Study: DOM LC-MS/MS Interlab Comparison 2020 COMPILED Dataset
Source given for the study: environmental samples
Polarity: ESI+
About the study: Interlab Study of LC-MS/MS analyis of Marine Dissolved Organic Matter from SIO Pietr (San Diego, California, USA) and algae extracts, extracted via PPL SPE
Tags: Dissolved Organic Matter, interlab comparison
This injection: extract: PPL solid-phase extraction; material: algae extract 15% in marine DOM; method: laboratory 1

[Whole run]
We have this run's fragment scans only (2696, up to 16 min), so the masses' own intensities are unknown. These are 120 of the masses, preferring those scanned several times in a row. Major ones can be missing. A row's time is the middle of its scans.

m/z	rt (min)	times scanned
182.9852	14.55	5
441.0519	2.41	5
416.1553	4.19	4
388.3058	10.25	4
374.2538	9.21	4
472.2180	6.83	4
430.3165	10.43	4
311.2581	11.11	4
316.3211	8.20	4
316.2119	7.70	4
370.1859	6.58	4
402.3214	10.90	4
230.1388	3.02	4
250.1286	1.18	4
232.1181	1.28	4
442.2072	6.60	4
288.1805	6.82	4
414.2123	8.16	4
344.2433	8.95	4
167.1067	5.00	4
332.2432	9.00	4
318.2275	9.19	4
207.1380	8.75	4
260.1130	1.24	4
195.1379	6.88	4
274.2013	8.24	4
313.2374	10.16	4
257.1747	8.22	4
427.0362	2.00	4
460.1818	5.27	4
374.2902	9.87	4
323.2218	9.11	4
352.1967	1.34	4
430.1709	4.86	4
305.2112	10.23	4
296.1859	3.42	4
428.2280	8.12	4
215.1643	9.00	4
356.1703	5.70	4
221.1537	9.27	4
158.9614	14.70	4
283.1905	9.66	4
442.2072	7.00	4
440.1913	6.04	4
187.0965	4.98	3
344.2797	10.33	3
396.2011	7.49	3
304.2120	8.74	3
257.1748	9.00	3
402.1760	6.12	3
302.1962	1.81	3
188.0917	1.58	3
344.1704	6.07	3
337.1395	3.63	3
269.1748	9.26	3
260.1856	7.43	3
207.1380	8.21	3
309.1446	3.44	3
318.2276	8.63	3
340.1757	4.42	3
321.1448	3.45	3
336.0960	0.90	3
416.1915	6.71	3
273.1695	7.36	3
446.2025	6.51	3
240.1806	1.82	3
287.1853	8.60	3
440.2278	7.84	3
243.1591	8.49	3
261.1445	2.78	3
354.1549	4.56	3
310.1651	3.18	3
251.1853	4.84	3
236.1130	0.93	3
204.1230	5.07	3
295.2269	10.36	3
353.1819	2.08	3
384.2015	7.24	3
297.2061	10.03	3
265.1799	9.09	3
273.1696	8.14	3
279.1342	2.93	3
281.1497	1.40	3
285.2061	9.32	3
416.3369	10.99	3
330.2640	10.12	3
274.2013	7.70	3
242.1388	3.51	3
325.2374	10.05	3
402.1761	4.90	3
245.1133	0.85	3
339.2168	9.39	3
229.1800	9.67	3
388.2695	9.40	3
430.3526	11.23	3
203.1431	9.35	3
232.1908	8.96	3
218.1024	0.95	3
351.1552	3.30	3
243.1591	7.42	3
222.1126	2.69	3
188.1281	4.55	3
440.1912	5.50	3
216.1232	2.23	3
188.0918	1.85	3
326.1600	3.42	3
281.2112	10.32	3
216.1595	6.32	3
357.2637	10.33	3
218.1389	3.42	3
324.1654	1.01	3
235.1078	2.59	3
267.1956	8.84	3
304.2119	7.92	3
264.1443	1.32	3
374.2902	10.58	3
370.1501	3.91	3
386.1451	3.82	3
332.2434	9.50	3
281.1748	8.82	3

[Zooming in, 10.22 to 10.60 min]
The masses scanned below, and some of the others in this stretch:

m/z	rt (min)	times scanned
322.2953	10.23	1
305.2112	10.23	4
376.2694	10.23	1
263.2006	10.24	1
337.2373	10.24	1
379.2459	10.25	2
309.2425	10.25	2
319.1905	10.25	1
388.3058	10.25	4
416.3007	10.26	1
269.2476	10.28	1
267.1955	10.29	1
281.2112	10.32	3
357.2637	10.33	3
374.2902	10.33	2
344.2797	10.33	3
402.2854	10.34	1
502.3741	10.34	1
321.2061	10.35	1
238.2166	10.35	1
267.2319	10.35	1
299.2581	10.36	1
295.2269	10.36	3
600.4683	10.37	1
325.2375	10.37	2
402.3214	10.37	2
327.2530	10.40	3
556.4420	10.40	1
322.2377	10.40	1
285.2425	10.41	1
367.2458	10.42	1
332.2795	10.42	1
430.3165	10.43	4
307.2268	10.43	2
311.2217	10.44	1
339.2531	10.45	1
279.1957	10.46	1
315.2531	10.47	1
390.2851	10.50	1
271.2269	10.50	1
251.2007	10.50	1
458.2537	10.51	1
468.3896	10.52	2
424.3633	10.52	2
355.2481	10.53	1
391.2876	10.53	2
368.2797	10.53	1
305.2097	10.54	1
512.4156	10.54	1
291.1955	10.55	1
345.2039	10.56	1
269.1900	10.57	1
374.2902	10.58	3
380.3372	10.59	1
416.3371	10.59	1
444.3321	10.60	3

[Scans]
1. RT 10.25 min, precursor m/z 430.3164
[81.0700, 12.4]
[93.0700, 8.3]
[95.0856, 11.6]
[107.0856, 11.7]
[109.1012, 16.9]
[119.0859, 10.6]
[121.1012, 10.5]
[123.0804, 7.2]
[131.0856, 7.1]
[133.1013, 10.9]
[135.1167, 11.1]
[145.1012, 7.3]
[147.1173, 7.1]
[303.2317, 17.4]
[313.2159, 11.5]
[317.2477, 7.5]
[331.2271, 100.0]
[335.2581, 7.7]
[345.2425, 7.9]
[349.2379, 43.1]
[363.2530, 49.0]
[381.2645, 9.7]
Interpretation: Ion C23H44NO6+, likely [M+NH4]+ of C23H40O6; structure open.
Annotated peaks: 81.0700: C6H9+ | 93.0700: C7H9+ | 95.0856: C7H11+ | 107.0856: C8H11+ | 109.1012: C8H13+ | 119.0859: C9H11+ | 121.1012: C9H13+ | 123.0804: C8H11O+ | 131.0856: C10H11+ | 133.1013: C10H13+ | 135.1167: C10H15+ | 145.1012: C11H13+ | 147.1173: C11H15+ | 303.2317: C20H31O2+ | 313.2159: C21H29O2+ | 317.2477: C21H33O2+ | 331.2271: C21H31O3+ | 335.2581: C21H35O3+ | 345.2425: C22H33O3+ | 349.2379: C21H33O4+ | 363.2530: C22H35O4+ | 381.2645: C22H37O5+

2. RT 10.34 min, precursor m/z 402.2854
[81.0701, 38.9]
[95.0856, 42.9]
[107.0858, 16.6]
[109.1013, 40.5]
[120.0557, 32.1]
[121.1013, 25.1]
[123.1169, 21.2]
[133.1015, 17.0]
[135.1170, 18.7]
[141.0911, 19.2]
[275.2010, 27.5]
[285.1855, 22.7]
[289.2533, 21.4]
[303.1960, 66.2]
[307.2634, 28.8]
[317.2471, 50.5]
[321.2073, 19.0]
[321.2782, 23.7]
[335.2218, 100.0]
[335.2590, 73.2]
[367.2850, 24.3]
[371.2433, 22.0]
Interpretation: Ion C21H40NO6+, likely [M+NH4]+ of C21H36O6; structure open.
Annotated peaks: 81.0701: C6H9+ | 95.0856: C7H11+ | 107.0858: C8H11+ | 109.1013: C8H13+ | 121.1013: C9H13+ | 123.1169: C9H15+ | 133.1015: C10H13+ | 135.1170: C10H15+ | 141.0911: C8H13O2+ | 275.2010: C18H27O2+ | 285.1855: C19H25O2+ | 289.2533: C20H33O+ | 303.1960: C19H27O3+ | 307.2634: C20H35O2+ (loss of CH5NO4) | 335.2218: C20H31O4+ | 371.2433: C20H35O6+ (loss of CH5N)

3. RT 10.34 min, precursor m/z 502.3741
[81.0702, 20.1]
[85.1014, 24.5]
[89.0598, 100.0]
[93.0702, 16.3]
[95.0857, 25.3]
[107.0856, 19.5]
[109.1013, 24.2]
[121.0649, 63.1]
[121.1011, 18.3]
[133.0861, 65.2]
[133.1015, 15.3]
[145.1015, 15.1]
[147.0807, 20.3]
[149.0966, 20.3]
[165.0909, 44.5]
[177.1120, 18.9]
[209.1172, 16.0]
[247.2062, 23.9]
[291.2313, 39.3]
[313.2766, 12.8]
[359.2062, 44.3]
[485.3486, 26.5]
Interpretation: Composition C27H52NO7+; not identified further.
Annotated peaks: 81.0702: C6H9+ | 85.1014: C6H13+ | 93.0702: C7H9+ | 95.0857: C7H11+ | 107.0856: C8H11+ | 109.1013: C8H13+ | 121.0649: C8H9O+ | 121.1011: C9H13+ | 133.1015: C10H13+ | 145.1015: C11H13+ | 147.0807: C10H11O+ | 149.0966: C10H13O+ | 165.0909: C10H13O2+ | 209.1172: C12H17O3+ | 247.2062: C17H27O+ | 359.2062: C18H31O7+ (loss of C9H21N) | 485.3486: C27H49O7+ (loss of NH3)

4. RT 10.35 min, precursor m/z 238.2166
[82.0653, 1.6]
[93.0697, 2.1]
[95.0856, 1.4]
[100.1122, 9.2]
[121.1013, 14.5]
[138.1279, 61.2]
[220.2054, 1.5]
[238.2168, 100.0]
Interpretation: Ion C15H28NO+, likely [M+H]+ of C15H27NO; structure open.
Annotated peaks: 100.1122: C6H14N+ (loss of C9H14O) | 121.1013: C9H13+ (loss of C6H15NO) | 138.1279: C9H16N+ (loss of C6H12O) | 238.2168: C15H28NO+ precursor

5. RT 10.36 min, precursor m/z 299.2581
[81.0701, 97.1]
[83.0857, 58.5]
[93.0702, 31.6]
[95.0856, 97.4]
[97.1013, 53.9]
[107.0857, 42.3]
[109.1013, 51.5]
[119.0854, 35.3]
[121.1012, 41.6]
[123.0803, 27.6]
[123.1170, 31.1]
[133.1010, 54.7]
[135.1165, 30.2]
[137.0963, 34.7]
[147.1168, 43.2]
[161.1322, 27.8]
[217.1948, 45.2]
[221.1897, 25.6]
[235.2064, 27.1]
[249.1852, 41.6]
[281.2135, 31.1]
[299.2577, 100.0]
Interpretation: Composition C18H35O3+; not identified further.
Annotated peaks: 81.0701: C6H9+ | 83.0857: C6H11+ | 93.0702: C7H9+ | 95.0856: C7H11+ | 97.1013: C7H13+ | 107.0857: C8H11+ | 109.1013: C8H13+ (loss of C10H22O3) | 119.0854: C9H11+ | 121.1012: C9H13+ | 123.0803: C8H11O+ | 123.1170: C9H15+ (loss of C9H20O3) | 133.1010: C10H13+ | 135.1165: C10H15+ | 137.0963: C9H13O+ | 147.1168: C11H15+ | 161.1322: C12H17+ | 217.1948: C16H25+ | 221.1897: C15H25O+ | 235.2064: C16H27O+ | 299.2577: C18H35O3+ precursor

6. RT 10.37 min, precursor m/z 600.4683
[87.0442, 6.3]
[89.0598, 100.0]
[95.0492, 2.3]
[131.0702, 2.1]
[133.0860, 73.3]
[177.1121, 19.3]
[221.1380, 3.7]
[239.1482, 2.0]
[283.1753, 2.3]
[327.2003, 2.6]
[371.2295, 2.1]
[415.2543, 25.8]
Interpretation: [M+NH4]+ of C30H62O10; probably Polidocanol, CCCCCCCCCCCCOCCOCCOCCOCCOCCOCCOCCOCCOCCO or a near isomer. Likely class: Organooxygen compounds.
Annotated peaks: 87.0442: C4H7O2+ | 89.0598: C4H9O2+ | 133.0860: C6H13O3+ | 177.1121: C8H17O4+ | 415.2543: C18H39O10+ (loss of C12H27N)

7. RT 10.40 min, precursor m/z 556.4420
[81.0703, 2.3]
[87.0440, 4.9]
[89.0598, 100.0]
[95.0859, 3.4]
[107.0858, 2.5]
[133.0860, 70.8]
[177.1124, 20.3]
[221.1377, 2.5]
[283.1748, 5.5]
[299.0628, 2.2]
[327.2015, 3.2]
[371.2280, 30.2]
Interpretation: [M+NH4]+ of C28H58O9; a weak lead is Octaethylene glycol monododecyl ether, CCCCCCCCCCCCOCCOCCOCCOCCOCCOCCOCCOCCO or something close to it. Likely class: Organooxygen compounds.
Annotated peaks: 87.0440: C4H7O2+ | 89.0598: C4H9O2+ | 133.0860: C6H13O3+ | 177.1124: C8H17O4+ | 283.1748: C12H27O7+ | 371.2280: C16H35O9+ (loss of C12H27N)

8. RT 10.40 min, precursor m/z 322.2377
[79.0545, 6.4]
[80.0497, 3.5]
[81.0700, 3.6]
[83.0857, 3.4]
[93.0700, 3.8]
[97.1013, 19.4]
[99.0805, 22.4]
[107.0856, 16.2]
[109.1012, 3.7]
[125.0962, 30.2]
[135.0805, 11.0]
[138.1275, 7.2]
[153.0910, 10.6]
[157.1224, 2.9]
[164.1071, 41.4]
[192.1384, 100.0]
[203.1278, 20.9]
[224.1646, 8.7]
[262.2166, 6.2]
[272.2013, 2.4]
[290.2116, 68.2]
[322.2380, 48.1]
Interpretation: Composition C19H32NO3+; not identified further. Likely class: Organooxygen compounds.
Annotated peaks: 79.0545: C6H7+ | 97.1013: C7H13+ | 99.0805: C6H11O+ | 107.0856: C8H11+ | 125.0962: C8H13O+ (loss of C11H19NO2) | 135.0805: C9H11O+ (loss of C10H21NO2) | 138.1275: C9H16N+ (loss of C10H16O3) | 153.0910: C9H13O2+ (loss of C10H19NO) | 164.1071: C10H14NO+ (loss of C9H18O2) | 192.1384: C12H18NO+ (loss of C7H14O2) | 224.1646: C13H22NO2+ (loss of C6H10O) | 262.2166: C17H28NO+ (loss of C2H4O2) | 290.2116: C18H28NO2+ (loss of CH4O) | 322.2380: C19H32NO3+ precursor

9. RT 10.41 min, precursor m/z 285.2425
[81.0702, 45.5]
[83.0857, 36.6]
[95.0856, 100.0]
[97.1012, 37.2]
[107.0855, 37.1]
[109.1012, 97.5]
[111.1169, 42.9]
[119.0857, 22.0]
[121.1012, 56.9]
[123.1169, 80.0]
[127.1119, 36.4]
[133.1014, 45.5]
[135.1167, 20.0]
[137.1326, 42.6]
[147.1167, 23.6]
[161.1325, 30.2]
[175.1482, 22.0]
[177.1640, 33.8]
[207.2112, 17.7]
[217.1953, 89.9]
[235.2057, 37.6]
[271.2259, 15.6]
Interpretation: Composition C17H33O3+; not identified further.
Annotated peaks: 81.0702: C6H9+ | 83.0857: C6H11+ | 95.0856: C7H11+ (loss of C10H22O3) | 97.1012: C7H13+ (loss of C10H20O3) | 107.0855: C8H11+ | 109.1012: C8H13+ (loss of C9H20O3) | 111.1169: C8H15+ (loss of C9H18O3) | 119.0857: C9H11+ | 121.1012: C9H13+ | 123.1169: C9H15+ (loss of C8H18O3) | 127.1119: C8H15O+ (loss of C9H18O2) | 133.1014: C10H13+ | 135.1167: C10H15+ | 137.1326: C10H17+ (loss of C7H16O3) | 147.1167: C11H15+ | 207.2112: C15H27+ (loss of C2H6O3) | 217.1953: C16H25+ | 235.2057: C16H27O+

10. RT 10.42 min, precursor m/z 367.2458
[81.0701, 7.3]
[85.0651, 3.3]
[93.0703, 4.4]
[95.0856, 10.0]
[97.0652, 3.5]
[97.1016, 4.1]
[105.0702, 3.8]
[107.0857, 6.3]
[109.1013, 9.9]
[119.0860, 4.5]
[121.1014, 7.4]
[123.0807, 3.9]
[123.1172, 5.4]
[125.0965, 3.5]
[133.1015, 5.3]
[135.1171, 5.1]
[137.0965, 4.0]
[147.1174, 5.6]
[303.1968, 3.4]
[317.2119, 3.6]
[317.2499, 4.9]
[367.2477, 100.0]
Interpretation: Ion formula probably C19H36NaO5+. Another ion of the same compound would help confirm this.
Annotated peaks: 81.0701: C6H9+ | 85.0651: C5H9O+ | 93.0703: C7H9+ | 95.0856: C7H11+ | 97.0652: C6H9O+ | 97.1016: C7H13+ | 105.0702: C8H9+ | 107.0857: C8H11+ | 109.1013: C8H13+ | 119.0860: C9H11+ | 121.1014: C9H13+ | 123.0807: C8H11O+ | 123.1172: C9H15+ | 125.0965: C8H13O+ | 133.1015: C10H13+ | 135.1171: C10H15+ | 137.0965: C9H13O+ | 147.1174: C11H15+ | 367.2477: C19H36NaO5+ precursor

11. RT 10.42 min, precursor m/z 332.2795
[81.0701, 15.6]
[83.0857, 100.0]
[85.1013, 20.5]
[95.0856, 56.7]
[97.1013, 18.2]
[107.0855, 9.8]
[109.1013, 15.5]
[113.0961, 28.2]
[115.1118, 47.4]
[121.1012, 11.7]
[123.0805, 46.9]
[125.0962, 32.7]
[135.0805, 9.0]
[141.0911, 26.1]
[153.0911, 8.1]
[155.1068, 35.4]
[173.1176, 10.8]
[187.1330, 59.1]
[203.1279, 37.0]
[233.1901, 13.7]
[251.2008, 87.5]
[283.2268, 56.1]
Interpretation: Ion C18H38NO4+, likely [M+NH4]+ of C18H34O4; structure open.
Annotated peaks: 81.0701: C6H9+ | 83.0857: C6H11+ | 85.1013: C6H13+ | 95.0856: C7H11+ | 97.1013: C7H13+ | 107.0855: C8H11+ | 109.1013: C8H13+ | 113.0961: C7H13O+ | 115.1118: C7H15O+ | 121.1012: C9H13+ | 123.0805: C8H11O+ | 125.0962: C8H13O+ | 135.0805: C9H11O+ | 141.0911: C8H13O2+ | 153.0911: C9H13O2+ | 155.1068: C9H15O2+ | 173.1176: C9H17O3+ (loss of C9H21NO) | 187.1330: C10H19O3+ (loss of C8H19NO) | 203.1279: C10H19O4+ (loss of C8H19N) | 233.1901: C16H25O+ | 251.2008: C16H27O2+ | 283.2268: C17H31O3+

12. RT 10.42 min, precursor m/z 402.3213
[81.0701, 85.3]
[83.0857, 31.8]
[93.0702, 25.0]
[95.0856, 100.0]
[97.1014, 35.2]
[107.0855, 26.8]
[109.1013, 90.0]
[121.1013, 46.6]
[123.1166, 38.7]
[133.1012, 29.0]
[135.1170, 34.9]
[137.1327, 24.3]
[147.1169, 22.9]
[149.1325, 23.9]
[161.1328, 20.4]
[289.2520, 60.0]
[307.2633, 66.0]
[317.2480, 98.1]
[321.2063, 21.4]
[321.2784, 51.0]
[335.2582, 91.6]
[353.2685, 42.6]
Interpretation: Composition C22H44NO5+; not identified further.
Annotated peaks: 81.0701: C6H9+ | 83.0857: C6H11+ | 93.0702: C7H9+ | 95.0856: C7H11+ | 97.1014: C7H13+ | 107.0855: C8H11+ | 109.1013: C8H13+ | 121.1013: C9H13+ | 123.1166: C9H15+ | 133.1012: C10H13+ | 135.1170: C10H15+ | 137.1327: C10H17+ | 147.1169: C11H15+ | 149.1325: C11H17+ | 161.1328: C12H17+ | 289.2520: C20H33O+ | 307.2633: C20H35O2+ | 317.2480: C21H33O2+ | 321.2784: C21H37O2+ | 335.2582: C21H35O3+ | 353.2685: C21H37O4+

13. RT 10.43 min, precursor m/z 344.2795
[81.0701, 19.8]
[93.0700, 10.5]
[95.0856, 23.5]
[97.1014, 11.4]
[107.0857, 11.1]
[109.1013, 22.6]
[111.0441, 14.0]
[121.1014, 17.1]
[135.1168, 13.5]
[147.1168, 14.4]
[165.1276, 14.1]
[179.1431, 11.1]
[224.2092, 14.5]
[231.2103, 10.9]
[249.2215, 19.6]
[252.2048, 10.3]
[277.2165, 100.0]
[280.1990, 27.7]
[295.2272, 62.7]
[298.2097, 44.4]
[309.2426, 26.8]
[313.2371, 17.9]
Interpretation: [M+NH4]+ of C19H34O4; a weak lead is methyl 7,12-dioxooctadecanoate, CCCCCCC(=O)CCCCC(=O)CCCCCC(=O)OC or something close to it.
Annotated peaks: 81.0701: C6H9+ | 93.0700: C7H9+ | 95.0856: C7H11+ | 97.1014: C7H13+ | 107.0857: C8H11+ | 109.1013: C8H13+ | 111.0441: C6H7O2+ | 121.1014: C9H13+ | 135.1168: C10H15+ | 147.1168: C11H15+ | 165.1276: C11H17O+ | 179.1431: C12H19O+ | 231.2103: C17H27+ | 249.2215: C17H29O+ | 277.2165: C18H29O2+ | 295.2272: C18H31O3+ | 309.2426: C19H33O3+ (loss of H2O + NH3) | 313.2371: C18H33O4+ (loss of CH5N)

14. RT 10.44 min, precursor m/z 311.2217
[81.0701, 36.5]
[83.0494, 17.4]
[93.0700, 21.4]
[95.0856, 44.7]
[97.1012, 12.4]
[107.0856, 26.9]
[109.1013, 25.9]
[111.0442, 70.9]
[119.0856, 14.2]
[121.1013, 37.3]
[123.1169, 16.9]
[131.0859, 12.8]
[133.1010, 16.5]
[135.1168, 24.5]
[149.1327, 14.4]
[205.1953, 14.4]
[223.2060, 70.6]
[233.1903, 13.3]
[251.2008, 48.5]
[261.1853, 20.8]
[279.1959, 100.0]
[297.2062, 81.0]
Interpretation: Composition C18H31O4+; not identified further.
Annotated peaks: 81.0701: C6H9+ | 83.0494: C5H7O+ | 93.0700: C7H9+ | 95.0856: C7H11+ | 97.1012: C7H13+ | 107.0856: C8H11+ | 109.1013: C8H13+ | 111.0442: C6H7O2+ | 119.0856: C9H11+ (loss of C9H20O4) | 121.1013: C9H13+ (loss of C9H18O4) | 123.1169: C9H15+ (loss of C9H16O4) | 131.0859: C10H11+ | 133.1010: C10H13+ (loss of C8H18O4) | 135.1168: C10H15+ (loss of C8H16O4) | 149.1327: C11H17+ (loss of C7H14O4) | 205.1953: C15H25+ (loss of C3H6O4) | 223.2060: C15H27O+ (loss of C3H4O3) | 233.1903: C16H25O+ (loss of C2H6O3) | 251.2008: C16H27O2+ (loss of C2H4O2) | 261.1853: C17H25O2+ | 279.1959: C17H27O3+ (loss of CH4O) | 297.2062: C17H29O4+ (loss of CH2)

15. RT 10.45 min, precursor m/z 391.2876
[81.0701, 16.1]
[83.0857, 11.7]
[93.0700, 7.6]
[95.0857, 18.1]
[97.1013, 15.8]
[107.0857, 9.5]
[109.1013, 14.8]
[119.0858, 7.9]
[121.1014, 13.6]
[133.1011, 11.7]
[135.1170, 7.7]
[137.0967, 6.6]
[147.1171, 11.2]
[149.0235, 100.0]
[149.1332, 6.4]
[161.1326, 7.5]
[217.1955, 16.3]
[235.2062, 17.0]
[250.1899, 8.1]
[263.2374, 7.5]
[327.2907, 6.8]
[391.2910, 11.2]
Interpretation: Ion formula probably C20H40NO6+. What was isolated is the M+1 isotope of that ion.

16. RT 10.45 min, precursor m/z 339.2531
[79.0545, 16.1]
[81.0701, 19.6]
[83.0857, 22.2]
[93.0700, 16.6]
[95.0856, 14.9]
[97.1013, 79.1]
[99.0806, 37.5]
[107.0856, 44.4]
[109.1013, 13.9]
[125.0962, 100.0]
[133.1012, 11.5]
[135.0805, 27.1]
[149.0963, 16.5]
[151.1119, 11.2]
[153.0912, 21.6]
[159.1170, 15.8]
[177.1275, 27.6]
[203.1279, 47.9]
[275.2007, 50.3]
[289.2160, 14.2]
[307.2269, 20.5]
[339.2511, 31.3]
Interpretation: Composition C20H35O4+; not identified further.
Annotated peaks: 79.0545: C6H7+ | 81.0701: C6H9+ | 83.0857: C6H11+ | 93.0700: C7H9+ | 95.0856: C7H11+ | 97.1013: C7H13+ | 99.0806: C6H11O+ | 107.0856: C8H11+ | 109.1013: C8H13+ | 125.0962: C8H13O+ | 133.1012: C10H13+ | 135.0805: C9H11O+ | 149.0963: C10H13O+ (loss of C10H22O3) | 151.1119: C10H15O+ (loss of C10H20O3) | 153.0912: C9H13O2+ (loss of C11H22O2) | 159.1170: C12H15+ | 177.1275: C12H17O+ (loss of C8H18O3) | 203.1279: C10H19O4+ (loss of C10H16) | 275.2007: C18H27O2+ | 289.2160: C19H29O2+ | 307.2269: C19H31O3+ (loss of CH4O) | 339.2511: C20H35O4+ precursor

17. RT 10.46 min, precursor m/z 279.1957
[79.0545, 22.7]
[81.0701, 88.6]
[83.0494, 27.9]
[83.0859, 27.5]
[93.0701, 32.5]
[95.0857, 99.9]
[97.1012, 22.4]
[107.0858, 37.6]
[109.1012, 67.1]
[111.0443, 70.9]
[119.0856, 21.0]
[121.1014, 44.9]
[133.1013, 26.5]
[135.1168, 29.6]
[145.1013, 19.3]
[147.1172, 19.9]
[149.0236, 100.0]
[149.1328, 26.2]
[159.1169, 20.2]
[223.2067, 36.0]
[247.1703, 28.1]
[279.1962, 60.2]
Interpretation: Composition C17H27O3+; not identified further.
Annotated peaks: 79.0545: C6H7+ | 81.0701: C6H9+ (loss of C11H18O3) | 83.0494: C5H7O+ (loss of C12H20O2) | 83.0859: C6H11+ (loss of C11H16O3) | 93.0701: C7H9+ (loss of C10H18O3) | 95.0857: C7H11+ (loss of C10H16O3) | 97.1012: C7H13+ (loss of C10H14O3) | 107.0858: C8H11+ (loss of C9H16O3) | 109.1012: C8H13+ (loss of C9H14O3) | 111.0443: C6H7O2+ (loss of C11H20O) | 119.0856: C9H11+ (loss of C8H16O3) | 121.1014: C9H13+ (loss of C8H14O3) | 133.1013: C10H13+ (loss of C7H14O3) | 135.1168: C10H15+ (loss of C7H12O3) | 145.1013: C11H13+ (loss of C6H14O3) | 147.1172: C11H15+ (loss of C6H12O3) | 149.1328: C11H17+ (loss of C6H10O3) | 159.1169: C12H15+ (loss of C5H12O3) | 223.2067: C15H27O+ (loss of C2O2) | 247.1703: C16H23O2+ (loss of CH4O) | 279.1962: C17H27O3+ precursor

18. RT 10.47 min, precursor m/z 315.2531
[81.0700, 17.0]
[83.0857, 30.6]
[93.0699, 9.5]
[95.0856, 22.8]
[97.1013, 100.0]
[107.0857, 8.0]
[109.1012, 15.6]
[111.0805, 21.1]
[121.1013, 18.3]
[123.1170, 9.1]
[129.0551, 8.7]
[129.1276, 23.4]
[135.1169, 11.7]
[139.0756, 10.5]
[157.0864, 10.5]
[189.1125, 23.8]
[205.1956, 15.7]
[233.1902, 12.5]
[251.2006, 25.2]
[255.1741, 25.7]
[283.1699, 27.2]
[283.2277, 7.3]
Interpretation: Elutes with scan 11, and the two masses fit one molecule, C18H34O4, as [M+NH4]+ there and [M+H]+ here. The ion is then C18H35O4+.
Annotated peaks: 81.0700: C6H9+ | 83.0857: C6H11+ | 93.0699: C7H9+ | 95.0856: C7H11+ | 97.1013: C7H13+ | 107.0857: C8H11+ | 109.1012: C8H13+ | 111.0805: C7H11O+ | 121.1013: C9H13+ | 123.1170: C9H15+ (loss of C9H20O4) | 129.0551: C6H9O3+ (loss of C12H26O) | 129.1276: C8H17O+ (loss of C10H18O3) | 135.1169: C10H15+ | 139.0756: C8H11O2+ | 157.0864: C8H13O3+ (loss of C10H22O) | 189.1125: C9H17O4+ (loss of C9H18) | 205.1956: C15H25+ | 233.1902: C16H25O+ | 251.2006: C16H27O2+ | 283.2277: C17H31O3+ (loss of CH4O)

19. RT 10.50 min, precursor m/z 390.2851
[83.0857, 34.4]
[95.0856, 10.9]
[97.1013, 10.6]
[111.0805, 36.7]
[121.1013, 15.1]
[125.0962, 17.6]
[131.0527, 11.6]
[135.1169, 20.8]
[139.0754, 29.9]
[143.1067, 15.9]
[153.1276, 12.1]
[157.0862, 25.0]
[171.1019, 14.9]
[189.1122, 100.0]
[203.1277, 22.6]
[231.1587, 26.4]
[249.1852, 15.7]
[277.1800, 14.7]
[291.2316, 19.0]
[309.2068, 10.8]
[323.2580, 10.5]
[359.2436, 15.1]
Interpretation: Ion C20H40NO6+, likely [M+NH4]+ of C20H36O6; structure open.
Annotated peaks: 83.0857: C6H11+ | 95.0856: C7H11+ | 97.1013: C7H13+ | 111.0805: C7H11O+ | 121.1013: C9H13+ | 125.0962: C8H13O+ | 135.1169: C10H15+ | 139.0754: C8H11O2+ | 143.1067: C8H15O2+ | 153.1276: C10H17O+ | 157.0862: C8H13O3+ | 171.1019: C9H15O3+ | 189.1122: C9H17O4+ | 203.1277: C10H19O4+ (loss of C10H21NO2) | 231.1587: C12H23O4+ (loss of C8H17NO2) | 277.1800: C17H25O3+ | 291.2316: C19H31O2+ | 309.2068: C18H29O4+ | 359.2436: C19H35O6+ (loss of CH5N)

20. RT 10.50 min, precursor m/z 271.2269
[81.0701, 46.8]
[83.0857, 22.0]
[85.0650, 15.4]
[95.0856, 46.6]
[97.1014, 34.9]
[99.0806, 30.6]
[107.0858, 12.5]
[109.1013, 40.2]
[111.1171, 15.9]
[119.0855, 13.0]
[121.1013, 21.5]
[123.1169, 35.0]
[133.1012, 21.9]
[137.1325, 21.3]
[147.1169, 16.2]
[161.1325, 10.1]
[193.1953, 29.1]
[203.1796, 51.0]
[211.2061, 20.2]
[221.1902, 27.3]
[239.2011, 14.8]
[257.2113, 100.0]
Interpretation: Composition C16H31O3+; not identified further. Likely class: Fatty Acyls.
Annotated peaks: 81.0701: C6H9+ (loss of C10H22O3) | 83.0857: C6H11+ (loss of C10H20O3) | 85.0650: C5H9O+ (loss of C11H22O2) | 95.0856: C7H11+ (loss of C9H20O3) | 97.1014: C7H13+ (loss of C9H18O3) | 99.0806: C6H11O+ (loss of C10H20O2) | 107.0858: C8H11+ | 109.1013: C8H13+ (loss of C8H18O3) | 111.1171: C8H15+ (loss of C8H16O3) | 119.0855: C9H11+ | 121.1013: C9H13+ | 123.1169: C9H15+ (loss of C7H16O3) | 133.1012: C10H13+ | 137.1325: C10H17+ (loss of C6H14O3) | 147.1169: C11H15+ | 193.1953: C14H25+ (loss of C2H6O3) | 203.1796: C15H23+ | 211.2061: C14H27O+ (loss of C2H4O2) | 221.1902: C15H25O+ | 239.2011: C15H27O2+ (loss of CH4O) | 257.2113: C15H29O3+ (loss of CH2)

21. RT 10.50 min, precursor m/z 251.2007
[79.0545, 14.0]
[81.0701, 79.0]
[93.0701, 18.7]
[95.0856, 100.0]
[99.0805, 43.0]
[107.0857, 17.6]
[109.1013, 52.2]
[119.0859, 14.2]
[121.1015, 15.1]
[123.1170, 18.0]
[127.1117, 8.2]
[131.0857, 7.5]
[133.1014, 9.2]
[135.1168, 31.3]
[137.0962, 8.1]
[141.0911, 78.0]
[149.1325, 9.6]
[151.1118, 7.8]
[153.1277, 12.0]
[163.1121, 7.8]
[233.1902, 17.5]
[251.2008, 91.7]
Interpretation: Composition C16H27O2+; not identified further.
Annotated peaks: 79.0545: C6H7+ (loss of C10H20O2) | 81.0701: C6H9+ (loss of C10H18O2) | 93.0701: C7H9+ (loss of C9H18O2) | 95.0856: C7H11+ (loss of C9H16O2) | 99.0805: C6H11O+ (loss of C10H16O) | 107.0857: C8H11+ (loss of C8H16O2) | 109.1013: C8H13+ (loss of C8H14O2) | 119.0859: C9H11+ (loss of C7H16O2) | 121.1015: C9H13+ (loss of C7H14O2) | 123.1170: C9H15+ (loss of C7H12O2) | 127.1117: C8H15O+ (loss of C8H12O) | 131.0857: C10H11+ | 133.1014: C10H13+ (loss of C6H14O2) | 135.1168: C10H15+ (loss of C6H12O2) | 137.0962: C9H13O+ (loss of C7H14O) | 141.0911: C8H13O2+ (loss of C8H14) | 149.1325: C11H17+ (loss of C5H10O2) | 151.1118: C10H15O+ (loss of C6H12O) | 153.1277: C10H17O+ (loss of C6H10O) | 163.1121: C11H15O+ (loss of C5H12O) | 233.1902: C16H25O+ (loss of H2O) | 251.2008: C16H27O2+ precursor

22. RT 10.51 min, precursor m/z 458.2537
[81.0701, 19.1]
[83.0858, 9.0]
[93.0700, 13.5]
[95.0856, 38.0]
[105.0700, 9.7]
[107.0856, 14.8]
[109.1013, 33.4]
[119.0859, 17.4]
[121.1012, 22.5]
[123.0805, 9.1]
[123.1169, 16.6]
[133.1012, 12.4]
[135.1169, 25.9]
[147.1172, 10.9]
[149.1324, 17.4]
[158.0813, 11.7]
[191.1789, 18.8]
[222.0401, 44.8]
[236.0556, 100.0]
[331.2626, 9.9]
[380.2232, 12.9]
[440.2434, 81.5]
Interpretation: Composition C26H36NO6+; not identified further.
Annotated peaks: 81.0701: C6H9+ | 83.0858: C6H11+ | 93.0700: C7H9+ | 95.0856: C7H11+ | 105.0700: C8H9+ | 107.0856: C8H11+ | 109.1013: C8H13+ | 119.0859: C9H11+ | 121.1012: C9H13+ | 123.0805: C8H11O+ | 123.1169: C9H15+ | 133.1012: C10H13+ | 135.1169: C10H15+ | 147.1172: C11H15+ | 149.1324: C11H17+ | 158.0813: C7H12NO3+ | 191.1789: C14H23+ | 222.0401: C10H8NO5+ | 236.0556: C11H10NO5+ | 380.2232: C24H30NO3+ (loss of C2H6O3) | 440.2434: C26H34NO5+ (loss of H2O)

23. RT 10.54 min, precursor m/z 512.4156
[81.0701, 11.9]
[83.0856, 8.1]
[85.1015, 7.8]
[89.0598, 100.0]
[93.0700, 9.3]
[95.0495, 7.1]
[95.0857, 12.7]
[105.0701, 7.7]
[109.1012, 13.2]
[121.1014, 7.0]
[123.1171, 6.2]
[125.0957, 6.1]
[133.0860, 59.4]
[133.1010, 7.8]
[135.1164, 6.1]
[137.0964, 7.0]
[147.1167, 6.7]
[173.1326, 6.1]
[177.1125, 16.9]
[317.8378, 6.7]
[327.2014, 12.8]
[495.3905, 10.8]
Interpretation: [M+NH4]+ of C26H54O8; a weak lead is Dodecylheptaglycol, CCCCCCCCCCCCOCCOCCOCCOCCOCCOCCOCCO or something close to it.
Chance of each structure for C26H54O8 [M+NH4]+: Dodecylheptaglycol, CCCCCCCCCCCCOCCOCCOCCOCCOCCOCCOCCO: 0.22 | none of these: 0.78
Annotated peaks: 81.0701: C6H9+ | 83.0856: C6H11+ | 85.1015: C6H13+ | 89.0598: C4H9O2+ | 93.0700: C7H9+ | 95.0495: C6H7O+ | 95.0857: C7H11+ | 105.0701: C8H9+ | 109.1012: C8H13+ | 121.1014: C9H13+ | 123.1171: C9H15+ | 125.0957: C8H13O+ | 133.0860: C6H13O3+ | 133.1010: C10H13+ | 135.1164: C10H15+ | 137.0964: C9H13O+ | 147.1167: C11H15+ | 173.1326: C13H17+ | 177.1125: C8H17O4+ | 327.2014: C14H31O8+ (loss of C12H27N) | 495.3905: C26H55O8+ (loss of NH3)

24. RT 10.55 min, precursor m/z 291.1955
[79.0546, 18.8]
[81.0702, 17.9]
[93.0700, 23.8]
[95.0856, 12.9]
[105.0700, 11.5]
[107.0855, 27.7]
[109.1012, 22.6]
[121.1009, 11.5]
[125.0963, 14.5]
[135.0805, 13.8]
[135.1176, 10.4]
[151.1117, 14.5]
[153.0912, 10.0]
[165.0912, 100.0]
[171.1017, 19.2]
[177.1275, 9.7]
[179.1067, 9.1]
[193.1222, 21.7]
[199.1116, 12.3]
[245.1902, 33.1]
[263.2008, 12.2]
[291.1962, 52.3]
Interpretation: Composition C18H27O3+; not identified further.
Annotated peaks: 79.0546: C6H7+ | 81.0702: C6H9+ | 93.0700: C7H9+ (loss of C11H18O3) | 95.0856: C7H11+ (loss of C11H16O3) | 105.0700: C8H9+ (loss of C10H18O3) | 107.0855: C8H11+ (loss of C10H16O3) | 109.1012: C8H13+ (loss of C10H14O3) | 121.1009: C9H13+ (loss of C9H14O3) | 125.0963: C8H13O+ (loss of C10H14O2) | 135.0805: C9H11O+ (loss of C9H16O2) | 135.1176: C10H15+ (loss of C8H12O3) | 151.1117: C10H15O+ (loss of C8H12O2) | 153.0912: C9H13O2+ (loss of C9H14O) | 165.0912: C10H13O2+ (loss of C8H14O) | 171.1017: C9H15O3+ (loss of C9H12) | 177.1275: C12H17O+ (loss of C6H10O2) | 179.1067: C11H15O2+ (loss of C7H12O) | 193.1222: C12H17O2+ (loss of C6H10O) | 245.1902: C17H25O+ (loss of CH2O2) | 263.2008: C17H27O2+ (loss of CO) | 291.1962: C18H27O3+ precursor

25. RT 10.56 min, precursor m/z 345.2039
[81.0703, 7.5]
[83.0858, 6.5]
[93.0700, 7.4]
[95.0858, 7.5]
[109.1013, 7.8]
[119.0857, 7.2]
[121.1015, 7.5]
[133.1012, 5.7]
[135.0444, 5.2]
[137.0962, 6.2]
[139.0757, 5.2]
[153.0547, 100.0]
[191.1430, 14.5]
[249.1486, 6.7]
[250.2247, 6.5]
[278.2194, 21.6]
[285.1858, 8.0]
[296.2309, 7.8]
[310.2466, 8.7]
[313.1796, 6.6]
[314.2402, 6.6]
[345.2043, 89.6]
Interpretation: Ion formula probably C19H30NaO4+.
Annotated peaks: 81.0703: C6H9+ | 83.0858: C6H11+ | 93.0700: C7H9+ | 95.0858: C7H11+ | 109.1013: C8H13+ | 119.0857: C9H11+ | 121.1015: C9H13+ | 133.1012: C10H13+ | 135.0444: C8H7O2+ | 137.0962: C9H13O+ | 139.0757: C8H11O2+ | 153.0547: C8H9O3+ (loss of C11H21NaO) | 191.1430: C13H19O+ (loss of C6H11NaO3) | 249.1486: C15H21O3+ (loss of C4H9NaO) | 285.1858: C19H25O2+ | 345.2043: C19H30NaO4+ precursor

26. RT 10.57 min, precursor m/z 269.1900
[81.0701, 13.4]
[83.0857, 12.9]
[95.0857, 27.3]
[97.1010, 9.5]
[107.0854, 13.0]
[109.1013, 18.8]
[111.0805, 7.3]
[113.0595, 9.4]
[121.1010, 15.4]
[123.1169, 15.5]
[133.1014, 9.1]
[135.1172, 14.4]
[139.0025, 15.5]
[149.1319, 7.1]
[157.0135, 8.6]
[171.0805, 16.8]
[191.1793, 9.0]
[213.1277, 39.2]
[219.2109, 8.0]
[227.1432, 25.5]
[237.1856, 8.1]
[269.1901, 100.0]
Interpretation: Ion formula probably C19H25O+.
Annotated peaks: 81.0701: C6H9+ (loss of C13H16O) | 83.0857: C6H11+ (loss of C13H14O) | 95.0857: C7H11+ (loss of C12H14O) | 97.1010: C7H13+ (loss of C12H12O) | 107.0854: C8H11+ (loss of C11H14O) | 109.1013: C8H13+ (loss of C11H12O) | 111.0805: C7H11O+ (loss of C12H14) | 121.1010: C9H13+ (loss of C10H12O) | 123.1169: C9H15+ (loss of C10H10O) | 133.1014: C10H13+ (loss of C9H12O) | 135.1172: C10H15+ (loss of C9H10O) | 149.1319: C11H17+ (loss of C8H8O) | 171.0805: C12H11O+ (loss of C7H14) | 213.1277: C15H17O+ (loss of C4H8) | 227.1432: C16H19O+ (loss of C3H6) | 269.1901: C19H25O+ precursor

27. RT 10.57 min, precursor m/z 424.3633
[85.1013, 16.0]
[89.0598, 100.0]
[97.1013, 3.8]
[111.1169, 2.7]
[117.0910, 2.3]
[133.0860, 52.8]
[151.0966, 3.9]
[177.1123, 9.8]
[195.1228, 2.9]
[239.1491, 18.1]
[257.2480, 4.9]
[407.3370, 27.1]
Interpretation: [M+NH4]+ of C22H46O6; probably Laureth-5, CCCCCCCCCCCCOCCOCCOCCOCCOCCO or a near isomer.
Annotated peaks: 85.1013: C6H13+ | 239.1491: C10H23O6+ (loss of C12H27N) | 407.3370: C22H47O6+ (loss of NH3)

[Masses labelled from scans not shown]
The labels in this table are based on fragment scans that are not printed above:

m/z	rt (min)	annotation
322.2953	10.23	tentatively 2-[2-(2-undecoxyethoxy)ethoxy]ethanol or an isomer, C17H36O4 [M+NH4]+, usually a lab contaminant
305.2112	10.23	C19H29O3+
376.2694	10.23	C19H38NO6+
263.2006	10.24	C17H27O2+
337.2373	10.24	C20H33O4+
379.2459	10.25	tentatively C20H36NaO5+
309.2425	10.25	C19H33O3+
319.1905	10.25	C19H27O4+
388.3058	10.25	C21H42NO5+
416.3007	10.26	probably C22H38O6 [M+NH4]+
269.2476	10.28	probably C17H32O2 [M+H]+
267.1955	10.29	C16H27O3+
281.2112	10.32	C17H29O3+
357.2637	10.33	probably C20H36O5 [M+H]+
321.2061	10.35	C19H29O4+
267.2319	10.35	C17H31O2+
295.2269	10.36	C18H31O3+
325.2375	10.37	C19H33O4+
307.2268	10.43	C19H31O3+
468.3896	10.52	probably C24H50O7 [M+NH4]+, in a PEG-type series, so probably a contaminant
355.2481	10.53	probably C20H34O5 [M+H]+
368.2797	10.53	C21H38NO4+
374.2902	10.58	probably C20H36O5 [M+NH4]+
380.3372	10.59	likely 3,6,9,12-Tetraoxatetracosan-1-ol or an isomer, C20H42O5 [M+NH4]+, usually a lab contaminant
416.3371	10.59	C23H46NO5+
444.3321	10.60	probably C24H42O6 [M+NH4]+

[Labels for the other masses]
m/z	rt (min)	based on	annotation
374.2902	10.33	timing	probably [M+NH4]+ of the molecule that gives 357.2637 (C20H36O5)
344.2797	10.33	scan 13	tentatively methyl 7,12-dioxooctadecanoate or an isomer, C19H34O4 [M+NH4]+
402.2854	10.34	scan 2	probably C21H36O6 [M+NH4]+
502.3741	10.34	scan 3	C27H52NO7+
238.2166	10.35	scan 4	probably C15H27NO [M+H]+
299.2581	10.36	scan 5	C18H35O3+
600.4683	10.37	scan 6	likely Polidocanol or an isomer, C30H62O10 [M+NH4]+, usually a lab contaminant
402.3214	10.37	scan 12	C22H44NO5+
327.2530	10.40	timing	probably [M+H]+ of the molecule that gives 344.2797 (tentatively methyl 7,12-dioxooctadecanoate or an isomer)
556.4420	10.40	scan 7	tentatively Octaethylene glycol monododecyl ether or an isomer, C28H58O9 [M+NH4]+, usually a lab contaminant
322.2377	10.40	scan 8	C19H32NO3+
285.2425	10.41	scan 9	C17H33O3+
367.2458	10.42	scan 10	tentatively C19H36NaO5+
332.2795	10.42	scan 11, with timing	probably [M+NH4]+ of the molecule that gives 315.2531 (C18H34O4)
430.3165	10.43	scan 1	probably C23H40O6 [M+NH4]+
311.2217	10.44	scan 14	C18H31O4+
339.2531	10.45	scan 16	C20H35O4+
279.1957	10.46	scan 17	C17H27O3+
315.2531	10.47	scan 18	probably C18H34O4 [M+H]+
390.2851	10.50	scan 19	probably C20H36O6 [M+NH4]+
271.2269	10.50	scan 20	C16H31O3+
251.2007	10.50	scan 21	C16H27O2+
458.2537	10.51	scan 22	C26H36NO6+
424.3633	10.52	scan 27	likely Laureth-5 or an isomer, C22H46O6 [M+NH4]+, usually a lab contaminant
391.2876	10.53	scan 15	perhaps an isotope peak of C20H40NO6+
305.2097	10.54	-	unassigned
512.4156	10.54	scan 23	tentatively Dodecylheptaglycol or an isomer, C26H54O8 [M+NH4]+, usually a lab contaminant
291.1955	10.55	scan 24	C18H27O3+
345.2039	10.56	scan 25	tentatively C19H30NaO4+
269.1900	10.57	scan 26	tentatively C19H25O+

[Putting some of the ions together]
- At 10.33 min, 2 masses probably come from one molecule, C20H36O5: 357.2637 [M+H]+ and 374.2902 [M+NH4]+.
- At 10.33 min, 2 masses probably come from one molecule, tentatively methyl 7,12-dioxooctadecanoate or an isomer (C19H34O4): 344.2797 [M+NH4]+ and 327.2530 [M+H]+.
- At 10.47 min, 2 masses probably come from one molecule, C18H34O4: 315.2531 [M+H]+ and 332.2795 [M+NH4]+.